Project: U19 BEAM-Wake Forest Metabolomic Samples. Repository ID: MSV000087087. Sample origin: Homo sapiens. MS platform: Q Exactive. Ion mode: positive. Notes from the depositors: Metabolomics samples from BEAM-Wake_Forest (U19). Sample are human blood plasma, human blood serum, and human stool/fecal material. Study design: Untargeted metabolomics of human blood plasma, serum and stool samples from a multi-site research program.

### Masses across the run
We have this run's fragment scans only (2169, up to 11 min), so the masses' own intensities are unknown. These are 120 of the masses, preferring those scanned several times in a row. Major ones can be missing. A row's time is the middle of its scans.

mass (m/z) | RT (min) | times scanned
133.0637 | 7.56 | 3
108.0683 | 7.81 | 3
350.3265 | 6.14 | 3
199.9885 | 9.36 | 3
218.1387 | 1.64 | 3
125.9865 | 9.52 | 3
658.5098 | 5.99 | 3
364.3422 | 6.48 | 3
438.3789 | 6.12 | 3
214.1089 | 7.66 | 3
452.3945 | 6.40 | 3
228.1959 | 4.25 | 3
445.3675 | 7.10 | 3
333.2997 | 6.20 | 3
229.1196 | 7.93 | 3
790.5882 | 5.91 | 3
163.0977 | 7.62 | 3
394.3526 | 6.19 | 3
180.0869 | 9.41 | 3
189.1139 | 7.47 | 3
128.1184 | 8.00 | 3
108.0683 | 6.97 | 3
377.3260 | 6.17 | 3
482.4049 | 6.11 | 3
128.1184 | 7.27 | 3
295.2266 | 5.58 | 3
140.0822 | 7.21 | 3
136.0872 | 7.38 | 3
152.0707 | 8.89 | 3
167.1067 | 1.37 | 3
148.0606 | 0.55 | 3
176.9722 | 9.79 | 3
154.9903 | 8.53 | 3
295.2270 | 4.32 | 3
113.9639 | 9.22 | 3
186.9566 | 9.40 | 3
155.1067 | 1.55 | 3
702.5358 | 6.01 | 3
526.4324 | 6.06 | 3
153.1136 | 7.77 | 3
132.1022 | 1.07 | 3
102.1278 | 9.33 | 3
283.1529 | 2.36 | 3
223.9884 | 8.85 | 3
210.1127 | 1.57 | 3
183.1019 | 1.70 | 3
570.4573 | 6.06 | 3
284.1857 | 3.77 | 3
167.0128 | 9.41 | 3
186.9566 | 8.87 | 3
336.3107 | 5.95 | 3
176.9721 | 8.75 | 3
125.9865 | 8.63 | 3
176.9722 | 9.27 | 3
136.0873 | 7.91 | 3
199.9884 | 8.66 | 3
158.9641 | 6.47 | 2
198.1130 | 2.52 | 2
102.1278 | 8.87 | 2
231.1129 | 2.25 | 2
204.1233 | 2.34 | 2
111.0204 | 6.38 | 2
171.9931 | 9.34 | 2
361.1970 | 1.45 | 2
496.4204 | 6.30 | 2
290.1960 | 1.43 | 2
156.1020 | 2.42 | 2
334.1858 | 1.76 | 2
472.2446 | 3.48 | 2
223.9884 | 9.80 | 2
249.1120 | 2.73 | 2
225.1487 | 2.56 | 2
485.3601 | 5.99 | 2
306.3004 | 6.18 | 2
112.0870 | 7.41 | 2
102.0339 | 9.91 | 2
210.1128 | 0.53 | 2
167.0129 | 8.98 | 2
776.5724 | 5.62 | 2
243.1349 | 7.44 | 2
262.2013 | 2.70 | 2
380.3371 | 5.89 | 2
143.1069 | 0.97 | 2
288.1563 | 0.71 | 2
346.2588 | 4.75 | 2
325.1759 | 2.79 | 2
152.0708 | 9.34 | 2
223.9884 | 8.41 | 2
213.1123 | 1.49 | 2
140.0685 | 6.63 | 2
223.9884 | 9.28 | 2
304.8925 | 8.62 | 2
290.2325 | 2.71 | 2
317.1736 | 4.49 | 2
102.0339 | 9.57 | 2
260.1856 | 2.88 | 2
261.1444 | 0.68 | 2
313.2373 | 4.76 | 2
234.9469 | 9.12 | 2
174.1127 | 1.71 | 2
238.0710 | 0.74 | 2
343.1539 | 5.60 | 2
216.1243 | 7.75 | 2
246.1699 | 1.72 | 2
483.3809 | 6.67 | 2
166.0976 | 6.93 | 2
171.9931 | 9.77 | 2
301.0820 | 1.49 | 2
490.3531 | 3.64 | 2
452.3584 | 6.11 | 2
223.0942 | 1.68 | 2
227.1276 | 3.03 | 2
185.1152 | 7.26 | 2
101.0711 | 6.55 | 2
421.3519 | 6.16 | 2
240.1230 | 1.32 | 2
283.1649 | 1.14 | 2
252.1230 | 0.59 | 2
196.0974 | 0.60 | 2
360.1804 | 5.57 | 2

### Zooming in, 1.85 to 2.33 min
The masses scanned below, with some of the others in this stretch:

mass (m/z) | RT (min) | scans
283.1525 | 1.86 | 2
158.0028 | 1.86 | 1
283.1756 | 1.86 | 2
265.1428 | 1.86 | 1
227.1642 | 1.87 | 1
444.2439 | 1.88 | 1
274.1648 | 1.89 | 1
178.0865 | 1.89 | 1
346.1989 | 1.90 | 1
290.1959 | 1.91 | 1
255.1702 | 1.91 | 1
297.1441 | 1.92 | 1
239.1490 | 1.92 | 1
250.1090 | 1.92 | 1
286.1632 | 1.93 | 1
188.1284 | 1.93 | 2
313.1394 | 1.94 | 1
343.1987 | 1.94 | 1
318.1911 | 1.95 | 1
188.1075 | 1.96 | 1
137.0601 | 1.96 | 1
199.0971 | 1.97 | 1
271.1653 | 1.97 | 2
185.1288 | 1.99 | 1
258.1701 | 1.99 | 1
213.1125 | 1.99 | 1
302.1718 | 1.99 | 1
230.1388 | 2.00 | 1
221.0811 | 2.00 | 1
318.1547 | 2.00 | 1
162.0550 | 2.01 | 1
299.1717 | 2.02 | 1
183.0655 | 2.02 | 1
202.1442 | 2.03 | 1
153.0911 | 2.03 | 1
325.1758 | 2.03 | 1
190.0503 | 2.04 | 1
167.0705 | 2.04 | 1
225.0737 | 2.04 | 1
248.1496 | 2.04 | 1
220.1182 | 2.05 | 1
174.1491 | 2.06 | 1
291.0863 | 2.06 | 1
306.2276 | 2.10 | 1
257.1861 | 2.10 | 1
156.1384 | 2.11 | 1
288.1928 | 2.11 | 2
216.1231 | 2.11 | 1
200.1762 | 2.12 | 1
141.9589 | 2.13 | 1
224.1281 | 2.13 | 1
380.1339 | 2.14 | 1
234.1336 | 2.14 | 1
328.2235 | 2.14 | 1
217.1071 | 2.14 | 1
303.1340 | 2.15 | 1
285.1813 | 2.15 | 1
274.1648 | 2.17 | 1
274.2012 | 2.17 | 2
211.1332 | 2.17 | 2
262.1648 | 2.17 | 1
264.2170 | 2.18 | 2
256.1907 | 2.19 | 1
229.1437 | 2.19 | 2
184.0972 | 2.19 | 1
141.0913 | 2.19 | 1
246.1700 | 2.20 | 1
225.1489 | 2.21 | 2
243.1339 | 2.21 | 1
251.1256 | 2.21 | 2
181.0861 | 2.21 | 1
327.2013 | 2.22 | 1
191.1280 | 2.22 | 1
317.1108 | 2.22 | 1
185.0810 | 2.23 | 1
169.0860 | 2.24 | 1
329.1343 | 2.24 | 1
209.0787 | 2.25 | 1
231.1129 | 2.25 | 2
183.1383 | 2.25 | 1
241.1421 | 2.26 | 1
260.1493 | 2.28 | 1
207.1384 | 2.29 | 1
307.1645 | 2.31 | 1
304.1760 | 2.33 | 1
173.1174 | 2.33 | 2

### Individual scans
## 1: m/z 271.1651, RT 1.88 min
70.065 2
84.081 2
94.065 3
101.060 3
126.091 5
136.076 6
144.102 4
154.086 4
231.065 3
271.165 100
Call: Tentative composition C13H23N2O4+. A better scan would help confirm this.
Peak formulas, by exact mass:
  271.165 C13H23N2O4+ precursor
  154.086 C8H12NO2+
  144.102 C7H14NO2+
  136.076 C8H10NO+
  126.091 C7H12NO+
  101.060 C5H9O2+
  94.065 C6H8N+
  84.081 C5H10N+
  70.065 C4H8N+

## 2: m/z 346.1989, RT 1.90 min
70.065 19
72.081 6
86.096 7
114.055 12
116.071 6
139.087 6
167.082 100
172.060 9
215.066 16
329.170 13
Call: C15H28N3O6+; most likely C15H27N3O6 as [M+H]+. No structure assigned.
Peak formulas, by exact mass:
  329.170 C15H25N2O6+ (loss of NH3)
  215.066 C8H11N2O5+
  172.060 C7H10NO4+
  167.082 C8H11N2O2+
  139.087 C7H11N2O+
  116.071 C5H10NO2+
  114.055 C5H8NO2+
  86.096 C5H12N+
  72.081 C4H10N+
  70.065 C4H8N+

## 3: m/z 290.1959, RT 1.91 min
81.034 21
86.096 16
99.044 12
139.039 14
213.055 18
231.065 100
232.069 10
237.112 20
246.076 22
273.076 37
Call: Tentative composition C14H28NO5+. A better scan would help confirm this. Some main peaks are unassigned, so the spectrum may be mixed.

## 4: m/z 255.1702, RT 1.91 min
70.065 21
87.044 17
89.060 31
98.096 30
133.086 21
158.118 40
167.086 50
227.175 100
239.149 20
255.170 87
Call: Tentative composition C13H23N2O3+. A better scan would help confirm this.
Peak formulas, by exact mass:
  255.170 C13H23N2O3+ precursor
  227.175 C12H23N2O2+ (loss of CO)
  158.118 C8H16NO2+ (loss of C5H7NO)
  98.096 C6H12N+
  87.044 C4H7O2+
  70.065 C4H8N+

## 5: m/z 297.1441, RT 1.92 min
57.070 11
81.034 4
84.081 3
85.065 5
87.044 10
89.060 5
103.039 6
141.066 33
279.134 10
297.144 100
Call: Tentative composition C14H21N2O5+.
Peak formulas, by exact mass:
  297.144 C14H21N2O5+ precursor
  279.134 C14H19N2O4+ (loss of H2O)
  141.066 C6H9N2O2+
  103.039 C4H7O3+
  89.060 C4H9O2+
  87.044 C4H7O2+
  85.065 C5H9O+
  84.081 C5H10N+
  81.034 C5H5O+
  57.070 C4H9+

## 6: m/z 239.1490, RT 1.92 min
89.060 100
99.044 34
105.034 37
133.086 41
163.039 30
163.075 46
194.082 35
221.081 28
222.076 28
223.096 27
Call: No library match. Formula: undetermined. Low-mass fragments fit 133.086 C6H13O3+, 89.060 C4H9O2+. Possible markers: 133.086 (polyethylene glycol unit), 89.060 (polyethylene glycol unit).

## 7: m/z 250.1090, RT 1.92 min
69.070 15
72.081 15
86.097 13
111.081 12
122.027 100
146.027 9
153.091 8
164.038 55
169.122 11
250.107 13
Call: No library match. Formula: undetermined. Low-mass fragments fit 169.122 C10H17O2+, 111.081 C7H11O+, 86.097 C5H12N+, 72.081 C4H10N+, 69.070 C5H9+.

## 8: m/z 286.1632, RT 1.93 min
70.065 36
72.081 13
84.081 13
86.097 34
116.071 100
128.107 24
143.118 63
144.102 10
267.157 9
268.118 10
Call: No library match. Formula: undetermined. Low-mass fragments fit 144.102 C7H14NO2+, 143.118 C7H15N2O+, 128.107 C7H14NO+, 116.071 C5H10NO2+, 86.097 C5H12N+, 84.081 C5H10N+, 72.081 C4H10N+, 70.065 C4H8N+. Possible markers: 86.097 (leucine or isoleucine immonium), 70.065 (proline immonium).

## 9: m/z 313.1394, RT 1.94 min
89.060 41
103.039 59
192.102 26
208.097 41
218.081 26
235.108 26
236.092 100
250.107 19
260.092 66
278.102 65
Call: Ion formula C14H21N2O6+; adduct and structure open.
Peak formulas, by exact mass:
  278.102 C14H16NO5+ (loss of H2O + NH3)
  260.092 C14H14NO4+ (loss of 2 H2O + NH3)
  250.107 C13H16NO4+ (loss of CH5NO2)
  236.092 C12H14NO4+ (loss of C2H7NO2)
  235.108 C12H15N2O3+ (loss of C2H6O3)
  218.081 C12H12NO3+
  208.097 C11H14NO3+
  192.102 C11H14NO2+
  103.039 C4H7O3+
  89.060 C4H9O2+

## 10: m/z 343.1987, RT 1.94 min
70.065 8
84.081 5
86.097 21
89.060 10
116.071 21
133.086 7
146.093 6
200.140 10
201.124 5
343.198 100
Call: C15H27N4O5+; most likely C15H26N4O5 as [M+H]+. No structure assigned.
Peak formulas, by exact mass:
  343.198 C15H27N4O5+ precursor
  201.124 C9H17N2O3+
  200.140 C9H18N3O2+
  146.093 C5H12N3O2+
  133.086 C6H13O3+
  116.071 C5H10NO2+
  89.060 C4H9O2+
  86.097 C5H12N+
  84.081 C5H10N+
  70.065 C4H8N+

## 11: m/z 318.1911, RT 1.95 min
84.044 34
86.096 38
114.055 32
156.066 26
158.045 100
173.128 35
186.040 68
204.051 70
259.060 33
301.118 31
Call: Tentative composition C15H28NO6+. Another ion of the same compound would help confirm this.
Peak formulas, by exact mass:
  204.051 C7H10NO6+
  158.045 C6H8NO4+
  156.066 C7H10NO3+
  114.055 C5H8NO2+
  86.096 C5H12N+
  84.044 C4H6NO+

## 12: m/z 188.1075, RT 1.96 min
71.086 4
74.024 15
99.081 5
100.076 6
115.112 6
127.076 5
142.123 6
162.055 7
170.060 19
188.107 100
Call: Tentative composition C12H14NO+. The call may need more than this one scan.

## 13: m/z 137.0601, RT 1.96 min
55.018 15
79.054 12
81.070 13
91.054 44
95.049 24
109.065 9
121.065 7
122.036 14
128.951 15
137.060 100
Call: Ion formula C8H9O2+; adduct and structure open.
Peak formulas, by exact mass:
  137.060 C8H9O2+ precursor
  122.036 C7H6O2+•
  109.065 C7H9O+ (loss of CO)
  95.049 C6H7O+ (loss of C2H2O)
  91.054 C7H7+ (loss of CH2O2)
  81.070 C6H9+ (loss of C2O2)
  79.054 C6H7+ (loss of C2H2O2)
  55.018 C3H3O+ (loss of C5H6O)
Chance of each structure for C8H8O2 [M+H]+:
  3-(5-Methyl-2-furyl)prop-2-enal, Cc1ccc(C=CC=O)o1 0.05
  3-methylidene-4,6a-dihydro-3aH-cyclopenta[b]furan-2-one, C=C1C(=O)OC2C=CCC12 0.05
  not listed 0.90

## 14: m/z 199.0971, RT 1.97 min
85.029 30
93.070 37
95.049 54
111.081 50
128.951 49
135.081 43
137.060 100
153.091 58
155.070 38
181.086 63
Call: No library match. Formula: undetermined. Neutral losses: H2O to 181.086, CH2O2 to 153.091, CH2O2 + H2O to 135.081. Low-mass fragments fit 155.070 C8H11O3+, 137.060 C8H9O2+, 135.081 C9H11O+, 111.081 C7H11O+, 95.049 C6H7O+, 93.070 C7H9+, 85.029 C4H5O2+.

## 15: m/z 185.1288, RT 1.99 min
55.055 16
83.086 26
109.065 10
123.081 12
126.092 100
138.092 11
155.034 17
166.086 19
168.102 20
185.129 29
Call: Tentative composition C9H17N2O2+.
Peak formulas, by exact mass:
  185.129 C9H17N2O2+ precursor
  168.102 C9H14NO2+ (loss of NH3)
  138.092 C8H12NO+ (loss of CH5NO)
  126.092 C7H12NO+ (loss of C2H5NO)
  123.081 C8H11O+ (loss of CH6N2O)
  109.065 C7H9O+ (loss of C2H8N2O)
  83.086 C6H11+
  55.055 C4H7+

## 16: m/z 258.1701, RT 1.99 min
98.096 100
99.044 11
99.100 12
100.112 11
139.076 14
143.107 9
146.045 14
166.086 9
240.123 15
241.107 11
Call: Tentative composition C13H24NO4+.
Peak formulas, by exact mass:
  146.045 C5H8NO4+
  143.107 C8H15O2+
  139.076 C8H11O2+
  100.112 C6H14N+
  99.044 C5H7O2+
  98.096 C6H12N+

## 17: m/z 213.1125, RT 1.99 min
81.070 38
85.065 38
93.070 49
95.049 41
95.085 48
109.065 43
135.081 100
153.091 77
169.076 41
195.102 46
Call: Level 4: C11H17O4+.
Peak formulas, by exact mass:
  195.102 C11H15O3+ (loss of H2O)
  153.091 C9H13O2+ (loss of C2H4O2)
  135.081 C9H11O+ (loss of C2H6O3)
  109.065 C7H9O+
  95.085 C7H11+
  95.049 C6H7O+
  93.070 C7H9+
  85.065 C5H9O+
  81.070 C6H9+

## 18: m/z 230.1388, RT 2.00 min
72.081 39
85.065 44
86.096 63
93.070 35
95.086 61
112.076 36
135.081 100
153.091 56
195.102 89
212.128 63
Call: Ion formula C11H20NO4+; adduct and structure open.
Peak formulas, by exact mass:
  212.128 C11H18NO3+ (loss of H2O)
  195.102 C11H15O3+ (loss of H2O + NH3)
  153.091 C9H13O2+ (loss of C2H7NO2)
  135.081 C9H11O+
  95.086 C7H11+
  93.070 C7H9+
  85.065 C5H9O+

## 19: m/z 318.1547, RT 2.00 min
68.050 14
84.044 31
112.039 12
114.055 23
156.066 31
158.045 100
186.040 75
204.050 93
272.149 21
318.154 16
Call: C14H24NO7+; most likely C14H23NO7 as [M+H]+. No structure assigned. Class: Carboxylic acids and derivatives.
Peak formulas, by exact mass:
  318.154 C14H24NO7+ precursor
  272.149 C13H22NO5+ (loss of CH2O2)
  204.050 C7H10NO6+
  186.040 C7H8NO5+
  158.045 C6H8NO4+
  156.066 C7H10NO3+
  114.055 C5H8NO2+
  112.039 C5H6NO2+
  84.044 C4H6NO+
  68.050 C4H6N+

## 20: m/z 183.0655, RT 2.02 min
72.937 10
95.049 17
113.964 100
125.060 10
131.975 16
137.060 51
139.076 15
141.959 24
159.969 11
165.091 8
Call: C9H11O4+; most likely C9H10O4 as [M+H]+. No structure assigned. Some main peaks are unassigned, so the spectrum may be mixed.

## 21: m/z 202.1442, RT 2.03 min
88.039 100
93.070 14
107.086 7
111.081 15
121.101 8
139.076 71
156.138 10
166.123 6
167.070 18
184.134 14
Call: Tentative composition C10H20NO3+.
Peak formulas, by exact mass:
  184.134 C10H18NO2+ (loss of H2O)
  166.123 C10H16NO+ (loss of 2 H2O)
  156.138 C9H18NO+ (loss of CH2O2)
  139.076 C8H11O2+
  121.101 C9H13+
  111.081 C7H11O+ (loss of C3H9NO2)
  107.086 C8H11+
  93.070 C7H9+
  88.039 C3H6NO2+

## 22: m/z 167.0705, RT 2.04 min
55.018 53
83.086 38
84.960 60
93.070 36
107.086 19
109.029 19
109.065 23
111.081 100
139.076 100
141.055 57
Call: Ion formula C9H11O3+; adduct and structure open.
Peak formulas, by exact mass:
  141.055 C7H9O3+ (loss of C2H2)
  139.076 C8H11O2+ (loss of CO)
  111.081 C7H11O+ (loss of C2O2)
  109.065 C7H9O+ (loss of C2H2O2)
  109.029 C6H5O2+ (loss of C3H6O)
  93.070 C7H9+ (loss of C2H2O3)
  83.086 C6H11+ (loss of C3O3)
  55.018 C3H3O+

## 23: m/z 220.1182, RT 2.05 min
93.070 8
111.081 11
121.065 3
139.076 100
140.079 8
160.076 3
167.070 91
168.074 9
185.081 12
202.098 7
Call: C9H18NO5+; most likely C9H14O5 as [M+NH4]+. No structure assigned.
Peak formulas, by exact mass:
  185.081 C9H13O4+ (loss of H2O + NH3)
  167.070 C9H11O3+ (loss of 2 H2O + NH3)
  139.076 C8H11O2+
  111.081 C7H11O+
  93.070 C7H9+
Chance of each structure for C9H14O5 [M+NH4]+:
  4-oxononanedioic acid, O=C(O)CCCCC(=O)CCC(=O)O 0.05
  5-oxononanedioic acid, O=C(O)CCCC(=O)CCCC(=O)O 0.05
  not listed 0.90

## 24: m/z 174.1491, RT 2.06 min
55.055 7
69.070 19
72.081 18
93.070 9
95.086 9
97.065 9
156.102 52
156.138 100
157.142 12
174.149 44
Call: Ion formula C9H20NO2+; adduct and structure open.
Peak formulas, by exact mass:
  174.149 C9H20NO2+ precursor
  156.138 C9H18NO+ (loss of H2O)
  97.065 C6H9O+
  95.086 C7H11+
  93.070 C7H9+
  72.081 C4H10N+
  69.070 C5H9+
  55.055 C4H7+
Chance of each structure for C9H19NO2 [M+H]+:
  9-aminononanoic acid, NCCCCCCCCC(=O)O 0.20
  not listed 0.80

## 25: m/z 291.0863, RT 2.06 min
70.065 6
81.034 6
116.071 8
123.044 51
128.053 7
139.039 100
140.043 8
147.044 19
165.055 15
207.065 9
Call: Tentative: epicatechin (C15H14O6, [M+H]+), Oc1cc(O)c2c(c1)OC(c1ccc(O)c(O)c1)C(O)C2, or a close isomer. Could also be 3`,4,4`,5,7-Pentahydroxyflavan (Oc1cc(O)c2c(c1)OC(c1ccc(O)c(O)c1)CC2O).
Peak formulas, by exact mass:
  207.065 C11H11O4+ (loss of C4H4O2)
  165.055 C9H9O3+
  147.044 C9H7O2+
  139.039 C7H7O3+
  123.044 C7H7O2+

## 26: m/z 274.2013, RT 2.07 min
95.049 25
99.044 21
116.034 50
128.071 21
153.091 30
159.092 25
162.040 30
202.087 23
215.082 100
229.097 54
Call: Tentative composition C14H28NO4+. A better scan would help confirm this. Some main peaks are unassigned, so the spectrum may be mixed.

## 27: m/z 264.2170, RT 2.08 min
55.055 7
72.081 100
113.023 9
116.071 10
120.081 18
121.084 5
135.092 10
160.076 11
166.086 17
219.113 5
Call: Tentative composition C13H30NO4+.
Peak formulas, by exact mass:
  120.081 C8H10N+
  116.071 C5H10NO2+
  72.081 C4H10N+
  55.055 C4H7+

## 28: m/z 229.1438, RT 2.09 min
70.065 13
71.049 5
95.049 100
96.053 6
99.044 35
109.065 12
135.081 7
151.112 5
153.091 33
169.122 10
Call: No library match. Formula: undetermined. Low-mass fragments fit 169.122 C10H17O2+, 151.112 C10H15O+, 109.065 C7H9O+, 99.044 C5H7O2+, 95.049 C6H7O+, 70.065 C4H8N+.

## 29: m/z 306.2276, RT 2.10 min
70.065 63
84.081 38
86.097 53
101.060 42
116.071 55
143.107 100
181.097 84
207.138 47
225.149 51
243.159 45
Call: Tentative composition C15H32NO5+.
Peak formulas, by exact mass:
  243.159 C13H23O4+
  225.149 C13H21O3+
  207.138 C13H19O2+
  143.107 C8H15O2+
  116.071 C5H10NO2+
  101.060 C5H9O2+
  86.097 C5H12N+
  84.081 C5H10N+
  70.065 C4H8N+

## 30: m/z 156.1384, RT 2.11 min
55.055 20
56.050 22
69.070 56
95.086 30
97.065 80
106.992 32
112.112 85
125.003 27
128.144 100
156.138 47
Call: Ion formula C9H18NO+; adduct and structure open.
Peak formulas, by exact mass:
  156.138 C9H18NO+ precursor
  128.144 C8H18N+ (loss of CO)
  112.112 C7H14N+ (loss of C2H4O)
  97.065 C6H9O+ (loss of C3H9N)
  95.086 C7H11+ (loss of C2H7NO)
  69.070 C5H9+ (loss of C4H9NO)
  56.050 C3H6N+
  55.055 C4H7+

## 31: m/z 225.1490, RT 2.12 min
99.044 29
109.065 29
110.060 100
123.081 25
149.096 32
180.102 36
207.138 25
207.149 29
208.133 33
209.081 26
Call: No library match. Formula: undetermined. Neutral losses: H2O to 207.138. Low-mass fragments fit 149.096 C10H13O+, 123.081 C8H11O+, 109.065 C7H9O+, 99.044 C5H7O2+.

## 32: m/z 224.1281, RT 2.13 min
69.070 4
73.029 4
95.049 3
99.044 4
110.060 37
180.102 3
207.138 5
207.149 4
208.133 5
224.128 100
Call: Ion formula C12H18NO3+; adduct and structure open.
Peak formulas, by exact mass:
  224.128 C12H18NO3+ precursor
  180.102 C10H14NO2+ (loss of C2H4O)
  110.060 C6H8NO+
  99.044 C5H7O2+
  95.049 C6H7O+
  73.029 C3H5O2+
  69.070 C5H9+

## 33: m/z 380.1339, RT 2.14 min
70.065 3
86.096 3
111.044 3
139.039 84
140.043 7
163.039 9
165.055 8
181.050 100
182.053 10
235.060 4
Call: C18H22NO8+; most likely C18H18O8 as [M+NH4]+. No structure assigned.
Peak formulas, by exact mass:
  235.060 C12H11O5+
  181.050 C9H9O4+
  165.055 C9H9O3+
  163.039 C9H7O3+
  139.039 C7H7O3+

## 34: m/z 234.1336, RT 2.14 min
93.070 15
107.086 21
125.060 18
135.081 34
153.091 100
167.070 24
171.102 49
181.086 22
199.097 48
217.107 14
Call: Ion formula C10H20NO5+; adduct and structure open.
Peak formulas, by exact mass:
  217.107 C10H17O5+ (loss of NH3)
  199.097 C10H15O4+ (loss of H2O + NH3)
  181.086 C10H13O3+ (loss of 2 H2O + NH3)
  171.102 C9H15O3+ (loss of CH5NO2)
  167.070 C9H11O3+
  153.091 C9H13O2+
  135.081 C9H11O+
  125.060 C7H9O2+
  107.086 C8H11+
  93.070 C7H9+

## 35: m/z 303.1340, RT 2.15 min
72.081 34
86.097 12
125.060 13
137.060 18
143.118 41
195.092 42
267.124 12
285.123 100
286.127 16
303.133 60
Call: C16H19N2O4+; most likely C16H18N2O4 as [M+H]+. No structure assigned.
Peak formulas, by exact mass:
  303.133 C16H19N2O4+ precursor
  285.123 C16H17N2O3+ (loss of H2O)
  195.092 C13H11N2+
  137.060 C8H9O2+
  125.060 C7H9O2+
  86.097 C5H12N+
  72.081 C4H10N+
Chance of each structure for C16H18N2O4 [M+H]+:
  Aspergillspin B, OCC(O)C(O)CC(O)c1nccc2c1[nH]c1ccccc12 0.52
  not listed 0.48

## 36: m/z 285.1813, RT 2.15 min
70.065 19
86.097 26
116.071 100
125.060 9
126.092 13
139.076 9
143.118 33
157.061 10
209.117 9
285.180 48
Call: C14H25N2O4+; most likely C14H24N2O4 as [M+H]+. No structure assigned. Class: Carboxylic acids and derivatives.
Peak formulas, by exact mass:
  285.180 C14H25N2O4+ precursor
  209.117 C12H17O3+ (loss of C2H8N2O)
  157.061 C6H9N2O3+
  143.118 C7H15N2O+
  139.076 C8H11O2+
  126.092 C7H12NO+
  125.060 C7H9O2+
  116.071 C5H10NO2+
  86.097 C5H12N+
  70.065 C4H8N+

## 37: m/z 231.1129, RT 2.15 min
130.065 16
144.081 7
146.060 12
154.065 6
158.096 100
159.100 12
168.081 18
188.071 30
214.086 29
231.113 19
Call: Neutral formula C13H14N2O2 ([M+H]+); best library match Tetrahydroharman-3-carboxylic acid, SMILES CC1NC(C(=O)O)Cc2c1[nH]c1ccccc21.
Peak formulas, by exact mass:
  231.113 C13H15N2O2+ precursor
  214.086 C13H12NO2+ (loss of NH3)
  188.071 C11H10NO2+ (loss of C2H5N)
  168.081 C12H10N+ (loss of CH5NO2)
  158.096 C11H12N+ (loss of C2H3NO2)
  154.065 C11H8N+ (loss of C2H7NO2)
  146.060 C9H8NO+ (loss of C4H7NO)
  144.081 C10H10N+ (loss of C3H5NO2)
  130.065 C9H8N+ indolylmethyl (quinolinium)

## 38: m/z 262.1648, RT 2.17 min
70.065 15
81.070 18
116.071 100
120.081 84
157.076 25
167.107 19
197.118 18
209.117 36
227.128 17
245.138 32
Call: Ion formula C12H24NO5+; adduct and structure open.
Peak formulas, by exact mass:
  245.138 C12H21O5+ (loss of NH3)
  227.128 C12H19O4+ (loss of H2O + NH3)
  209.117 C12H17O3+ (loss of 2 H2O + NH3)
  197.118 C11H17O3+
  167.107 C10H15O2+
  81.070 C6H9+

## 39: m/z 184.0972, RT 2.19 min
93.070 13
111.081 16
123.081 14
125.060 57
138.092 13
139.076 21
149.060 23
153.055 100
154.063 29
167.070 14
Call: Ion formula C9H14NO3+; adduct and structure open.
Peak formulas, by exact mass:
  167.070 C9H11O3+ (loss of NH3)
  154.063 C8H10O3+•
  153.055 C8H9O3+ (loss of CH5N)
  149.060 C9H9O2+ (loss of H2O + NH3)
  139.076 C8H11O2+ (loss of CH3NO)
  138.092 C8H12NO+ (loss of CH2O2)
  125.060 C7H9O2+ (loss of C2H5NO)
  123.081 C8H11O+ (loss of CH3NO2)
  111.081 C7H11O+ (loss of C2H3NO2)
  93.070 C7H9+ (loss of C2H5NO3)

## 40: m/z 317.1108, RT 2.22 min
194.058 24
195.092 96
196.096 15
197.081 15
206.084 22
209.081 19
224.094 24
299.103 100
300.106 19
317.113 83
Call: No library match. Formula: undetermined.

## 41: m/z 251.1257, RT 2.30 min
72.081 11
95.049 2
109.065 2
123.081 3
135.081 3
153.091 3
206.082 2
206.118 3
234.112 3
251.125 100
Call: C12H20NaO4+; most likely C12H20O4 as [M+Na]+. No structure assigned. Another ion of the same compound would help confirm this.
Peak formulas, by exact mass:
  251.125 C12H20NaO4+ precursor
  153.091 C9H13O2+ (loss of C3H7NaO2)
  135.081 C9H11O+
  123.081 C8H11O+
  109.065 C7H9O+
  95.049 C6H7O+

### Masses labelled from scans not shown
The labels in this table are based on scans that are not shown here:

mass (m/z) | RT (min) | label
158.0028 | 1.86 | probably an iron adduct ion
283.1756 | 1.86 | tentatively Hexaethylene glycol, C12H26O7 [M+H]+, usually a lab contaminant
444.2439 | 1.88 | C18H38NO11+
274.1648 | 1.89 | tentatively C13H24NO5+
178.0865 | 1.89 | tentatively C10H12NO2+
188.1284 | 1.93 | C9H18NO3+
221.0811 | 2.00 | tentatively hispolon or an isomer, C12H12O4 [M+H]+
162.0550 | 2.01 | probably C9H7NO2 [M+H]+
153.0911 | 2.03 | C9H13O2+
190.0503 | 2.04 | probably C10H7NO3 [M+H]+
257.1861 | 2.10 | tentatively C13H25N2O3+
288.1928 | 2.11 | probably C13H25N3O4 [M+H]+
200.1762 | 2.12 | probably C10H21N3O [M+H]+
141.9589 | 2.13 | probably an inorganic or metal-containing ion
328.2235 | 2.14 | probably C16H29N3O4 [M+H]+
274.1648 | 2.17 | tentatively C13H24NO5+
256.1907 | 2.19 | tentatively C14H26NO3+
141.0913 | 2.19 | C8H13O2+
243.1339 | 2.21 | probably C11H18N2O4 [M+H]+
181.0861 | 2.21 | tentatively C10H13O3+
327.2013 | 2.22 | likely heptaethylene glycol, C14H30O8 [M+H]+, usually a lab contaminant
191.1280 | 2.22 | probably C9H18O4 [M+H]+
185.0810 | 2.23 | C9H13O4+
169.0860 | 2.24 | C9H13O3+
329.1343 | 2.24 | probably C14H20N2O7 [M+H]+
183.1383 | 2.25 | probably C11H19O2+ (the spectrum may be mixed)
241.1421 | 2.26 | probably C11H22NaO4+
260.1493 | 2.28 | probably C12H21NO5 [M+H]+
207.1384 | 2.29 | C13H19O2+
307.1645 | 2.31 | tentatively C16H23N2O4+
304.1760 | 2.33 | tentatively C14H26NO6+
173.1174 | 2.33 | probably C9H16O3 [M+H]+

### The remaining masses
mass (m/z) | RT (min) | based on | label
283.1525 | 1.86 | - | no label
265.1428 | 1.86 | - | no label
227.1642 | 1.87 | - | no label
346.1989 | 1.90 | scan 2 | probably C15H27N3O6 [M+H]+
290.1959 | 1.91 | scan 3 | tentatively C14H28NO5+ (the spectrum may be mixed)
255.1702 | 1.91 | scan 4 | tentatively C13H23N2O3+
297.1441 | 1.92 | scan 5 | tentatively C14H21N2O5+
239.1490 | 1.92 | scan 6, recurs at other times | no label (perhaps background, or a peak's tail)
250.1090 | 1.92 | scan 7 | no label
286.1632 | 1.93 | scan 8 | no label
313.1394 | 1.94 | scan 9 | C14H21N2O6+
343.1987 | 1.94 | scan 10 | probably C15H26N4O5 [M+H]+
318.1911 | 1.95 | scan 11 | tentatively C15H28NO6+
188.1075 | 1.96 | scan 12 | tentatively C12H14NO+
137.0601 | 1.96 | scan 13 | C8H9O2+
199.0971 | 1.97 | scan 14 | no label
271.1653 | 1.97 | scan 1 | tentatively C13H23N2O4+
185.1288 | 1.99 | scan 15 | tentatively C9H17N2O2+
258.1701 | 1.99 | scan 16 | tentatively C13H24NO4+
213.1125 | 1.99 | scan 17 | C11H17O4+
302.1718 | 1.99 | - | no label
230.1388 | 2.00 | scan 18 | C11H20NO4+
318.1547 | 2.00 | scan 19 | probably C14H23NO7 [M+H]+
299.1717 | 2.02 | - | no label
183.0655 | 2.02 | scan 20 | probably C9H10O4 [M+H]+ (the spectrum may be mixed)
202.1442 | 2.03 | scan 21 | tentatively C10H20NO3+
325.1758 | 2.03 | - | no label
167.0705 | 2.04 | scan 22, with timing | probably [M+H-2H2O]+ of the molecule that gives 220.1182 (C9H14O5)
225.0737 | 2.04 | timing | probably [M+Na]+ of the molecule that gives 220.1182 (C9H14O5)
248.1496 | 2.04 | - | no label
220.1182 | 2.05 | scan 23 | probably C9H14O5 [M+NH4]+
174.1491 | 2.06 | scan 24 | C9H20NO2+
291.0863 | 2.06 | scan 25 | tentatively epicatechin or an isomer, C15H14O6 [M+H]+
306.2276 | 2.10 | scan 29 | tentatively C15H32NO5+
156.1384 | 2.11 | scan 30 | C9H18NO+
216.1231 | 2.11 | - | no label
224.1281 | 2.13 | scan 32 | C12H18NO3+
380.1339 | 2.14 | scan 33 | probably C18H18O8 [M+NH4]+
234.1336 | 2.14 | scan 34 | C10H20NO5+
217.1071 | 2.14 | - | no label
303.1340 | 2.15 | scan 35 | probably C16H18N2O4 [M+H]+
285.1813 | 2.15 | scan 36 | probably C14H24N2O4 [M+H]+
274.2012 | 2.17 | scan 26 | tentatively C14H28NO4+ (the spectrum may be mixed)
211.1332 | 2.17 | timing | probably [M+H-H2O]+ of the molecule that gives 251.1256 (C12H20O4)
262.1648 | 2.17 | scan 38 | C12H24NO5+
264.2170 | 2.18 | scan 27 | tentatively C13H30NO4+
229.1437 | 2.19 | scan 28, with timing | probably [M+H]+ of the molecule that gives 251.1256 (C12H20O4)
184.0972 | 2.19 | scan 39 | C9H14NO3+
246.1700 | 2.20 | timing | probably [M+NH4]+ of the molecule that gives 251.1256 (C12H20O4)
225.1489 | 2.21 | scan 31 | no label
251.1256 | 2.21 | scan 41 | probably C12H20O4 [M+Na]+
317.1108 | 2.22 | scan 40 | no label
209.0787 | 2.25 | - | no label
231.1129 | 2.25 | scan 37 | putatively Tetrahydroharman-3-carboxylic acid, C13H14N2O2 [M+H]+

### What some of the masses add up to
- At 2.05 min, 3 masses probably come from one molecule, C9H14O5: 220.1182 [M+NH4]+, 225.0737 [M+Na]+ and 167.0705 [M+H-2H2O]+.
- At 2.21 min, 4 masses probably come from one molecule, C12H20O4: 251.1256 [M+Na]+, 229.1437 [M+H]+, 246.1700 [M+NH4]+ and 211.1332 [M+H-H2O]+.